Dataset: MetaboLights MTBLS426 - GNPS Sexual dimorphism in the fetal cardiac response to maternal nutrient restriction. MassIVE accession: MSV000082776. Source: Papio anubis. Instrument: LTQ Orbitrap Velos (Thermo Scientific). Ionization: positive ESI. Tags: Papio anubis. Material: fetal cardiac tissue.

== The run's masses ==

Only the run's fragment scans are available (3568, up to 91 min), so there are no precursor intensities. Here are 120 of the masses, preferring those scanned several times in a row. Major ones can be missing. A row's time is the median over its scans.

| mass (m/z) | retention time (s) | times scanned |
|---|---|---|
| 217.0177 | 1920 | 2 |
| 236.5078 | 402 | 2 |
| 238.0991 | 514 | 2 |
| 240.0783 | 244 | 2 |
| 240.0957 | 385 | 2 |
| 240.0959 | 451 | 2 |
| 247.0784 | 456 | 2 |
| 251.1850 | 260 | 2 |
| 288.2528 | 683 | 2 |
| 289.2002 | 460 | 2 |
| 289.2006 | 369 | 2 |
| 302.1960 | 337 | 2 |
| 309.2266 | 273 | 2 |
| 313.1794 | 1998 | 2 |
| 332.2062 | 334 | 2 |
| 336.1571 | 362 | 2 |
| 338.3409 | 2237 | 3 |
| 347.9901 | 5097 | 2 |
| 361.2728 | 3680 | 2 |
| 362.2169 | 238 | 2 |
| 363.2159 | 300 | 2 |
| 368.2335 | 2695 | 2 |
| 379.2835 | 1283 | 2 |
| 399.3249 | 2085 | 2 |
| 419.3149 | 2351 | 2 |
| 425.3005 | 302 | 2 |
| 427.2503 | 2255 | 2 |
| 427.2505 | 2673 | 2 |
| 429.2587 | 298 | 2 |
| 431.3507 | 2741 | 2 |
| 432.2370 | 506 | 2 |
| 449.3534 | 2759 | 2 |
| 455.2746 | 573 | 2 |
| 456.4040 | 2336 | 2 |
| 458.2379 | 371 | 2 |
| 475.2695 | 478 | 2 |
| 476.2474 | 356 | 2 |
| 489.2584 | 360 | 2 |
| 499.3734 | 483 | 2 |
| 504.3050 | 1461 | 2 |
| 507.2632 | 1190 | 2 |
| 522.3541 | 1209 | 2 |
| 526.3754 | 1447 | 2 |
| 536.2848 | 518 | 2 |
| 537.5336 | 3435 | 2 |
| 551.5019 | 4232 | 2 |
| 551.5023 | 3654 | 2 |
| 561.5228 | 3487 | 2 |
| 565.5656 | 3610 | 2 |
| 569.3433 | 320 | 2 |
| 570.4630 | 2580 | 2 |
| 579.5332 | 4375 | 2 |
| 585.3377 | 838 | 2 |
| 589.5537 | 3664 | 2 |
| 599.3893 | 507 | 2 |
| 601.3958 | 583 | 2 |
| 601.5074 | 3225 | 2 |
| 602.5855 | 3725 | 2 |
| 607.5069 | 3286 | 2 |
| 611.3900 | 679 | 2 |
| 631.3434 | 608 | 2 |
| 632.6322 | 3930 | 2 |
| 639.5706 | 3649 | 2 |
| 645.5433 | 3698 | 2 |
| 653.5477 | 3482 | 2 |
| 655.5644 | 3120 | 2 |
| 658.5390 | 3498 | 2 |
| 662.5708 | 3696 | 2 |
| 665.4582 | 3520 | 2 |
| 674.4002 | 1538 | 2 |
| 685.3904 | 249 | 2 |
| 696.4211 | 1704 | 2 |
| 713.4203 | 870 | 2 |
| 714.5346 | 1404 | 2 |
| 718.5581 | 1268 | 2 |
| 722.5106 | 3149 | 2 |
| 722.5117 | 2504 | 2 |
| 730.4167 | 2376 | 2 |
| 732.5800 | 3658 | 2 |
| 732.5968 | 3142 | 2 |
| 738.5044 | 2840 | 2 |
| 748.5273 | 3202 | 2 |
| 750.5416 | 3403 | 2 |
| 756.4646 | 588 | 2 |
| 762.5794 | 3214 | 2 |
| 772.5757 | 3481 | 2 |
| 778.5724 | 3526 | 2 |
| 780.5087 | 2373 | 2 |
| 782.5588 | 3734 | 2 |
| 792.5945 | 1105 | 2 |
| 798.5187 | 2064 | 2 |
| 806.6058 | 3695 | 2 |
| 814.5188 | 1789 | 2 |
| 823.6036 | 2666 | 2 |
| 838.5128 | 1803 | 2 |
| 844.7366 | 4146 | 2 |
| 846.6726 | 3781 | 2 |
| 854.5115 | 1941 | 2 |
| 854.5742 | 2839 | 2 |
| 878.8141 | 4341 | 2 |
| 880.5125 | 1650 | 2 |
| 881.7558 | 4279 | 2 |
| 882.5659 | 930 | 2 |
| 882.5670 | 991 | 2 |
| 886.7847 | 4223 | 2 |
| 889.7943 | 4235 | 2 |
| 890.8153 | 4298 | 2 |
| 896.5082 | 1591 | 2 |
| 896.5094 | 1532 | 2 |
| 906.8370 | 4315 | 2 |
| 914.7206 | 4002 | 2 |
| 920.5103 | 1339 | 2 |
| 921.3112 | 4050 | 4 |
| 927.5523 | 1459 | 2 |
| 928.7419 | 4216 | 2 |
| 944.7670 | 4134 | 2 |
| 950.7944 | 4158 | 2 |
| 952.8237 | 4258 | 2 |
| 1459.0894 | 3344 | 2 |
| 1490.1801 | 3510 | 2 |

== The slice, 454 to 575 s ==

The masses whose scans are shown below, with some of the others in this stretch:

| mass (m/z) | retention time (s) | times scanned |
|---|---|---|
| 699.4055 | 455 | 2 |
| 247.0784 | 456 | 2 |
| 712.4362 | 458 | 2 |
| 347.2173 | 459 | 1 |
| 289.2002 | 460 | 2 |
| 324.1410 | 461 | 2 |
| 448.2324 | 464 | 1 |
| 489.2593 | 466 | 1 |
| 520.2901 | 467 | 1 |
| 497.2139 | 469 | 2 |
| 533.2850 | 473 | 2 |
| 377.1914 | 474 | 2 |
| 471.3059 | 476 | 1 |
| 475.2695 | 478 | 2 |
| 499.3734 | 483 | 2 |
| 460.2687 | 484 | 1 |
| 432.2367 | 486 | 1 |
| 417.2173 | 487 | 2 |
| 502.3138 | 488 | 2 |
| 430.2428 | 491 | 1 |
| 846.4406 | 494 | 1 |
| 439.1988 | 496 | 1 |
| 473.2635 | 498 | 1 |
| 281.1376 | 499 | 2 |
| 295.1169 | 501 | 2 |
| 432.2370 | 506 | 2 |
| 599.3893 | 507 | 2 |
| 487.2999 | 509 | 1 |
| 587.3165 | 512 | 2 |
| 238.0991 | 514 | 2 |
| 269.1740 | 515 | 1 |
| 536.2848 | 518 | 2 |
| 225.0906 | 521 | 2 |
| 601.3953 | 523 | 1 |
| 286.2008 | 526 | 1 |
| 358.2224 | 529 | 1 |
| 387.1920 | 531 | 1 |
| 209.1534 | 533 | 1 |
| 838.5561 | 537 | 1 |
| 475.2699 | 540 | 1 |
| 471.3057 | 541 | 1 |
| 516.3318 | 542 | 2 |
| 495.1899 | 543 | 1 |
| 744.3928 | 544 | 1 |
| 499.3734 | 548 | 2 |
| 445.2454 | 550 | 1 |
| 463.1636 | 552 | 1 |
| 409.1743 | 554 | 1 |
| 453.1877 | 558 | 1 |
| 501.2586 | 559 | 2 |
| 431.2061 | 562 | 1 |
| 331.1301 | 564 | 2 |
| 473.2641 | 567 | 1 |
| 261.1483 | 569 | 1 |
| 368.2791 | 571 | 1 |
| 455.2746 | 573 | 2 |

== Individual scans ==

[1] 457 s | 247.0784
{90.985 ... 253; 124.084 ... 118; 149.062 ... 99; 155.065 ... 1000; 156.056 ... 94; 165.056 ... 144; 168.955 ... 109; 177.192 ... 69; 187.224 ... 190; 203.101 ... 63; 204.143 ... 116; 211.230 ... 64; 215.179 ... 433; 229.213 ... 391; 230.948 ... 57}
The ion is C14H15O2S+. A better scan would help confirm this. Much of the strong signal is not assigned to this ion.

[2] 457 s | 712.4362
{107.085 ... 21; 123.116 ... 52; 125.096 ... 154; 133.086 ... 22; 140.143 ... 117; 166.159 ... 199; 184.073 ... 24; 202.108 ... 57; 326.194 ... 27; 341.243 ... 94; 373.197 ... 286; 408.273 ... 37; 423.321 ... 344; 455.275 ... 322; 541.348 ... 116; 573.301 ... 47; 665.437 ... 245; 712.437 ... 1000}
By mass alone: 166.159 C11H20N+, 140.143 C9H18N+, 125.096 C8H13O+, 123.116 C9H15+, 107.085 C8H11+. Tentative formulas, best first: C34H67NO12P+ 0.29; C36H62N3O11+ 0.23.

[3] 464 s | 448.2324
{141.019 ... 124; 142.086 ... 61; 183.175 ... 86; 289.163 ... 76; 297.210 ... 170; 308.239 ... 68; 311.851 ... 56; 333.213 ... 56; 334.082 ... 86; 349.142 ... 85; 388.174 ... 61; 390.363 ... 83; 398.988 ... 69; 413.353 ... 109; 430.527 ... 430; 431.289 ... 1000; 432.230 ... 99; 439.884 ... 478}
By mass alone: 142.086 C7H12NO2+, 141.019 C6H5O4+.

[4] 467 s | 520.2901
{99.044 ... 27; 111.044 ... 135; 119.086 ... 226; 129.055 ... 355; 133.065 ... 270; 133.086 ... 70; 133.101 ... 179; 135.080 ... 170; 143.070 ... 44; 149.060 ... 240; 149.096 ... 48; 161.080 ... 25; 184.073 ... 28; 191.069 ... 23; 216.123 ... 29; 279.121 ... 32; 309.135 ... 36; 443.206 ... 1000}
C28H42NO8+; most likely C28H38O8 as [M+NH4]+. No structure assigned. (p = 0.77).
Annotated peaks: 443.206 C25H31O7+; 149.096 C10H13O+; 149.060 C9H9O2+; 143.070 C7H11O3+; 135.080 C9H11O+; 133.101 C10H13+; 133.065 C9H9O+; 129.055 C6H9O3+; 119.086 C9H11+; 111.044 C6H7O2+

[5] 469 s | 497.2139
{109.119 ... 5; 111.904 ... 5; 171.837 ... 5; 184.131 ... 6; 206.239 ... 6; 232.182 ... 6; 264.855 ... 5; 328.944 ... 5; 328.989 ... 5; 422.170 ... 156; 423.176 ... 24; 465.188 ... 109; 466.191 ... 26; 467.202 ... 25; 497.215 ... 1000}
C26H34NaO8+; most likely C26H34O8 as [M+Na]+. No structure assigned. (p = 0.73).
Annotated peaks: 497.215 C26H34NaO8+ precursor; 467.202 C25H32NaO7+; 465.188 C25H30NaO7+

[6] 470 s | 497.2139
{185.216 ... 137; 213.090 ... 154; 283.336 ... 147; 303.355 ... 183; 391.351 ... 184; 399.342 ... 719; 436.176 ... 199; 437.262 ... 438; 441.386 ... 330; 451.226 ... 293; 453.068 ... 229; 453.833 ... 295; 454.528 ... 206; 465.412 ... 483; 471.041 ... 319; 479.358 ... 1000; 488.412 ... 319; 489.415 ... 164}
The ion is C26H34NaO8+. A better scan would help confirm this. Much of the strong signal is not assigned to this ion.

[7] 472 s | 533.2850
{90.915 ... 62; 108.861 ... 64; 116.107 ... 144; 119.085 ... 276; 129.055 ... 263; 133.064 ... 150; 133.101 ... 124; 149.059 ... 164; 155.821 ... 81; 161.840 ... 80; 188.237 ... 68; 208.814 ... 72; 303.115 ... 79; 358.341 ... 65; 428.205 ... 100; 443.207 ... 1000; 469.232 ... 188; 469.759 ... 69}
By mass alone: 133.101 C10H13+, 129.055 C6H9O3+, 119.085 C9H11+, 116.107 C6H14NO+. Tentative formulas, best first: C28H41N2O8+ 0.35.

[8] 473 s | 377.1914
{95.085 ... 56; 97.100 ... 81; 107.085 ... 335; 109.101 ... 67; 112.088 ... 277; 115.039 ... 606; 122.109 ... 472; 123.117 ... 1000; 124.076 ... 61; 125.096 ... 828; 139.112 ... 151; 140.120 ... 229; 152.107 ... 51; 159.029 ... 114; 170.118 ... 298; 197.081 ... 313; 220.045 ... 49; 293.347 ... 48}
By mass alone: 170.118 C9H16NO2+, 152.107 C9H14NO+, 139.112 C9H15O+, 125.096 C8H13O+, 124.076 C7H10NO+, 123.117 C9H15+, 115.039 C5H7O3+, 109.101 C8H13+, 107.085 C8H11+, 95.085 C7H11+. Tentative formulas, best first: C16H29N2O8+ 0.26.

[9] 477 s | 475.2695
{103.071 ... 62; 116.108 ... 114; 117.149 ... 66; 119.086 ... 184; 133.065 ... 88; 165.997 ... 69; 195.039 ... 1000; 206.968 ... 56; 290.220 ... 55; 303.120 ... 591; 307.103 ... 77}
By mass alone: 119.086 C9H11+, 116.108 C6H14NO+.

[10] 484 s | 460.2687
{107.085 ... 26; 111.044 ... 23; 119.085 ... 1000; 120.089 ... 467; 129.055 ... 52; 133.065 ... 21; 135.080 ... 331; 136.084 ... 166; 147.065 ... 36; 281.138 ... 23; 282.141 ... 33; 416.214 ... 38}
By mass alone: 135.080 C9H11O+, 129.055 C6H9O3+, 119.085 C9H11+.

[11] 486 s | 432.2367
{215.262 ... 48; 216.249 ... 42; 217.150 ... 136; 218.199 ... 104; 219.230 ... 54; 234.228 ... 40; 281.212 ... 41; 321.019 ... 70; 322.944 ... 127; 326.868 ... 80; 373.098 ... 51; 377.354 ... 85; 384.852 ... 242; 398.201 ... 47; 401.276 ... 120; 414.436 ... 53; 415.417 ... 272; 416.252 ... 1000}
Tentative composition C24H34NO6+. This ion alone may not settle the call. Much of the strong signal is not assigned to this ion.

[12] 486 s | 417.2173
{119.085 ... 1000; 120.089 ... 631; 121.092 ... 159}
By mass alone: 119.085 C9H11+. Tentative formulas, best first: C26H29N2O3+ 0.15.

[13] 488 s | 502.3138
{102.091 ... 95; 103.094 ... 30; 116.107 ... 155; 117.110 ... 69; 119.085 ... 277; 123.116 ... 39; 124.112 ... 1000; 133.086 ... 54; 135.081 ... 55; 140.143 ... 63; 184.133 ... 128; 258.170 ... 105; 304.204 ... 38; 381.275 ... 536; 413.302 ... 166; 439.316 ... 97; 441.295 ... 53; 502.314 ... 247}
By mass alone: 140.143 C9H18N+, 135.081 C9H11O+, 133.086 C6H13O3+, 124.112 C8H14N+, 119.085 C9H11+, 116.107 C6H14NO+, 102.091 C5H12NO+. Tentative formulas, best first: C22H49NO9P+ 0.31.

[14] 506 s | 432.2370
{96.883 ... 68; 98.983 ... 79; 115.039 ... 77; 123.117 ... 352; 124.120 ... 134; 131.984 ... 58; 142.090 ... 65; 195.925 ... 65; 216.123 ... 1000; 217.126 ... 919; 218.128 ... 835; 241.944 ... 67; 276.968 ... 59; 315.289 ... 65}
By mass alone: 123.117 C9H15+, 115.039 C5H7O3+.

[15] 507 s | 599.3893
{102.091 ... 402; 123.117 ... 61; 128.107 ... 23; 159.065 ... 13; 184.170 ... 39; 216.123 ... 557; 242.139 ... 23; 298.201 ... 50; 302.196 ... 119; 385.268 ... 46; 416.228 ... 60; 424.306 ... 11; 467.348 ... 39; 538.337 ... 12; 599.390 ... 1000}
Tentative formulas, best first: C31H55N2O9+ 0.65. Assuming C31H55N2O9+: fragments: 467.348 C26H47N2O5+, 416.228 C20H34NO8+, 385.268 C20H37N2O5+, 302.196 C15H28NO5+, 298.201 C16H28NO4+, 242.139 C12H20NO4+, 216.123 C10H18NO4+, 184.170 C11H22NO+, 128.107 C7H14NO+, 123.117 C9H15+, 102.091 C5H12NO+.

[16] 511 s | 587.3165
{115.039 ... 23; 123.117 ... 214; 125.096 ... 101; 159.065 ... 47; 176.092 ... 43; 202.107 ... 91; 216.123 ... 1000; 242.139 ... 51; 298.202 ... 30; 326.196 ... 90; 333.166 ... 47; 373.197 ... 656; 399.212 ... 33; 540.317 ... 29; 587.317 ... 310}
By mass alone: 125.096 C8H13O+, 123.117 C9H15+. Tentative formulas, best first: C28H47N2O11+ 0.35.

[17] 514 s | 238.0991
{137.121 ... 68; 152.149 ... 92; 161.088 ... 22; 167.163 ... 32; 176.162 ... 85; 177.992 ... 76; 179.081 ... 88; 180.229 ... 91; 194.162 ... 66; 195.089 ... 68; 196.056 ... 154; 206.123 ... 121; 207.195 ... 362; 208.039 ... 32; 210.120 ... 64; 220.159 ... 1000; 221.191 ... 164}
The ion is C13H17ClNO+. A better scan would help confirm this. Much of the strong signal is not assigned to this ion.

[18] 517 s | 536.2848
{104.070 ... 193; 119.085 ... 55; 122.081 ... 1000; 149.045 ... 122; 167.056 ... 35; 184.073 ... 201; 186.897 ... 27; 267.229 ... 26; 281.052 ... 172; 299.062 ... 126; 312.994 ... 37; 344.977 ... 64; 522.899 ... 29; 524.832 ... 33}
By mass alone: 122.081 C4H12NO3+, 104.070 C4H10NO2+. Tentative formulas, best first: C28H42NO9+ 0.46.

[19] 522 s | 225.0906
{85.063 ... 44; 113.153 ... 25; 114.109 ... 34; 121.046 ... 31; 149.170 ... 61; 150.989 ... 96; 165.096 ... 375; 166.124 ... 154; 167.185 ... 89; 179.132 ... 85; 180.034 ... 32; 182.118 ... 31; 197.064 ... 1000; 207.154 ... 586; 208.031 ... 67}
The ion is C15H13O2+. A better scan would help confirm this. Much of the strong signal is not assigned to this ion.

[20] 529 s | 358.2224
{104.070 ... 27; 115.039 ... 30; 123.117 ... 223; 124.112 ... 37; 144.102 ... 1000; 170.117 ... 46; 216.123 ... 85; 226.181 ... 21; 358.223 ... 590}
Tentative formulas, best first: C18H32NO6+ 0.63. Assuming C18H32NO6+: fragment formulas: 216.123 C10H18NO4+, 170.117 C9H16NO2+, 144.102 C7H14NO2+, 123.117 C9H15+.

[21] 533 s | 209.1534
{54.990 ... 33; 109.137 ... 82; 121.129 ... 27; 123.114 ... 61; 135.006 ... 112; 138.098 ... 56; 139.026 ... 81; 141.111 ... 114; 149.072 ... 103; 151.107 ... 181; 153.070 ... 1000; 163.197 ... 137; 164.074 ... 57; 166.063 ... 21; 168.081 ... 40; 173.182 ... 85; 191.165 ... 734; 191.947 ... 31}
Tentative composition C13H21O2+. A better scan would help confirm this. Much of the strong signal is not assigned to this ion.

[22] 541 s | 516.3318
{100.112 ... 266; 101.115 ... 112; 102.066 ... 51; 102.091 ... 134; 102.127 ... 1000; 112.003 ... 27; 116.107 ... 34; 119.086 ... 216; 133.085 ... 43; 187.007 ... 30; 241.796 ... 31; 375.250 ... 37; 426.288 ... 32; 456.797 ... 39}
By mass alone: 119.086 C9H11+, 102.127 C6H16N+, 102.066 C3H8N3O+, 100.112 C6H14N+.

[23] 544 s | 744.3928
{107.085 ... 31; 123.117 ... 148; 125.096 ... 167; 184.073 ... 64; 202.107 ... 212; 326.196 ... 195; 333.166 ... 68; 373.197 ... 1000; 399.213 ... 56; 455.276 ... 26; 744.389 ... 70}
By mass alone: 125.096 C8H13O+, 123.117 C9H15+.

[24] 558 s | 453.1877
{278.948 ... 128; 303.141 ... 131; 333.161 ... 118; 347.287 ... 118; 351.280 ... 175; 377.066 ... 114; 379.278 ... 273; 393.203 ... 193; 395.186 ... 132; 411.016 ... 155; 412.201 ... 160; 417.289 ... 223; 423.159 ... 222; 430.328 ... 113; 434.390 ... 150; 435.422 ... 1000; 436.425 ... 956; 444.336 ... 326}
Tentative composition C24H30NaO7+.

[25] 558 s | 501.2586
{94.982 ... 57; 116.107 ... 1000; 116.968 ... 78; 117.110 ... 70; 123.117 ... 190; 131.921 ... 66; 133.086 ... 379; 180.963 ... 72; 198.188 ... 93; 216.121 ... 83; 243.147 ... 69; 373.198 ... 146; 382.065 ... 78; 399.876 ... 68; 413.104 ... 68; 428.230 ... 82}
By mass alone: 133.086 C6H13O3+, 123.117 C9H15+, 116.107 C6H14NO+. Commonly read as 133.086 (polyethylene glycol unit), though other structures fit.

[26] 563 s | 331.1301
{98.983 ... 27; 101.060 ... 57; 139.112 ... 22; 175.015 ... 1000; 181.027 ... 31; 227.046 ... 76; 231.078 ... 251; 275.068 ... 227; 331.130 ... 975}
Tentative composition C15H24O6P+. (p = 0.50).
Candidates for C15H23O6P [M+H]+, with the chance of each: CCCCOP(=O)(OCC1(CO)COC1)Oc1ccccc1 (in silico): 0.15; other: 0.85
Annotated peaks: 331.130 C15H24O6P+ precursor; 275.068 C11H16O6P+; 231.078 C10H16O4P+; 227.046 C10H12O4P+; 175.015 C6H8O4P+; 101.060 C5H9O2+

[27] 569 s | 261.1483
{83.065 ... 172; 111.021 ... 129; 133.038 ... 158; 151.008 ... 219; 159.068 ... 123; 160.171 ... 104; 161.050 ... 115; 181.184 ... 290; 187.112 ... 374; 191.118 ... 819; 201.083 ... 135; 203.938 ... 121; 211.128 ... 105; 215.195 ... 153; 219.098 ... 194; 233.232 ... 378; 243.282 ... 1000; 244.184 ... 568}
Tentative composition C16H21O3+. This ion alone may not settle the call. Much of the strong signal is not assigned to this ion.

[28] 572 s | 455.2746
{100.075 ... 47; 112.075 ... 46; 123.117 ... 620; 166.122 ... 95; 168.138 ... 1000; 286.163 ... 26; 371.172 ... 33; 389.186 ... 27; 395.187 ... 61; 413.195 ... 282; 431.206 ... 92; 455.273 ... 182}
By mass alone: 168.138 C10H18NO+, 166.122 C10H16NO+, 123.117 C9H15+. Tentative formulas, best first: C23H39N2O7+ 0.34.

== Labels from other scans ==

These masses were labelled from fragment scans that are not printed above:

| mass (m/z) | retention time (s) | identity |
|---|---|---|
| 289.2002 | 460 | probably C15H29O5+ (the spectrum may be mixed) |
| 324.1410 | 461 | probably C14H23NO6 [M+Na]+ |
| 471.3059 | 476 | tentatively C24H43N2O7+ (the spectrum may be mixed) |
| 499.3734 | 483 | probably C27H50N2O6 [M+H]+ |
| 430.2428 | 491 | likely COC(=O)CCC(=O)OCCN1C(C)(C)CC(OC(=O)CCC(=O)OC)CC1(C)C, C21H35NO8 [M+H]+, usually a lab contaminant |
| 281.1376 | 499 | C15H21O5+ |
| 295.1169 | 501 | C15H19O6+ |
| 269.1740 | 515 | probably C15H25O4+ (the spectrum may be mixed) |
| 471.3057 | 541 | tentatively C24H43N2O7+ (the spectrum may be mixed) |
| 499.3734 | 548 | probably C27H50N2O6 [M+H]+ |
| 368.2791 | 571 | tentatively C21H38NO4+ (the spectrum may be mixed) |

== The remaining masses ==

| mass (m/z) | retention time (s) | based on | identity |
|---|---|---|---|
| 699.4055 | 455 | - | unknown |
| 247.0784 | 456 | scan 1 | probably C14H15O2S+ (the spectrum may be mixed) |
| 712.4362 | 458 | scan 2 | unknown |
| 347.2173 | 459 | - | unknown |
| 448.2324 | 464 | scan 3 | unknown |
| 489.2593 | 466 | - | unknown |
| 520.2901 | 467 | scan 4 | probably C28H38O8 [M+NH4]+ |
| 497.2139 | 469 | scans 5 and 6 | probably C26H34O8 [M+Na]+ |
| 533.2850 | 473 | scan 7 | unknown |
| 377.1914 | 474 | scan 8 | unknown |
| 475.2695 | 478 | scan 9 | unknown |
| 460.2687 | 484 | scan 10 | unknown |
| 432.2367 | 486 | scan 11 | tentatively C24H34NO6+ (the spectrum may be mixed) |
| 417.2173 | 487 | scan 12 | unknown |
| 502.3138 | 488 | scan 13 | unknown |
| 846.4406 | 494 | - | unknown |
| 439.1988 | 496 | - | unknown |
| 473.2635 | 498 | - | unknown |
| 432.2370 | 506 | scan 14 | unknown |
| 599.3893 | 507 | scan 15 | unknown |
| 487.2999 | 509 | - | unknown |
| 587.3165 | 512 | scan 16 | unknown |
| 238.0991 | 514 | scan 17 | probably C13H17ClNO+ (the spectrum may be mixed) |
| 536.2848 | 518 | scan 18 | unknown |
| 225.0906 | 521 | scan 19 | probably C15H13O2+ (the spectrum may be mixed) |
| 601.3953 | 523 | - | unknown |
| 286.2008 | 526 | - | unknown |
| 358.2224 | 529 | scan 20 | unknown |
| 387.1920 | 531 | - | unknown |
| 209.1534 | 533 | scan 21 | tentatively C13H21O2+ (the spectrum may be mixed) |
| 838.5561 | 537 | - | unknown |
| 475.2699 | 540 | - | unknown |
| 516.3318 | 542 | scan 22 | unknown |
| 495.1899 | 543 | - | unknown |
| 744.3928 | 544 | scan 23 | unknown |
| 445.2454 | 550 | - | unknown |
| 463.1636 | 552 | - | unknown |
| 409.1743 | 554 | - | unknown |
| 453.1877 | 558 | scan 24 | tentatively C24H30NaO7+ |
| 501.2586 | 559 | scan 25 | unknown |
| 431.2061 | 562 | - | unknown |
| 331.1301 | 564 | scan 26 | tentatively C15H24O6P+ |
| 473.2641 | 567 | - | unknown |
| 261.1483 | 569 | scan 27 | tentatively C16H21O3+ (the spectrum may be mixed) |
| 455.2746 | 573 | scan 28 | unknown |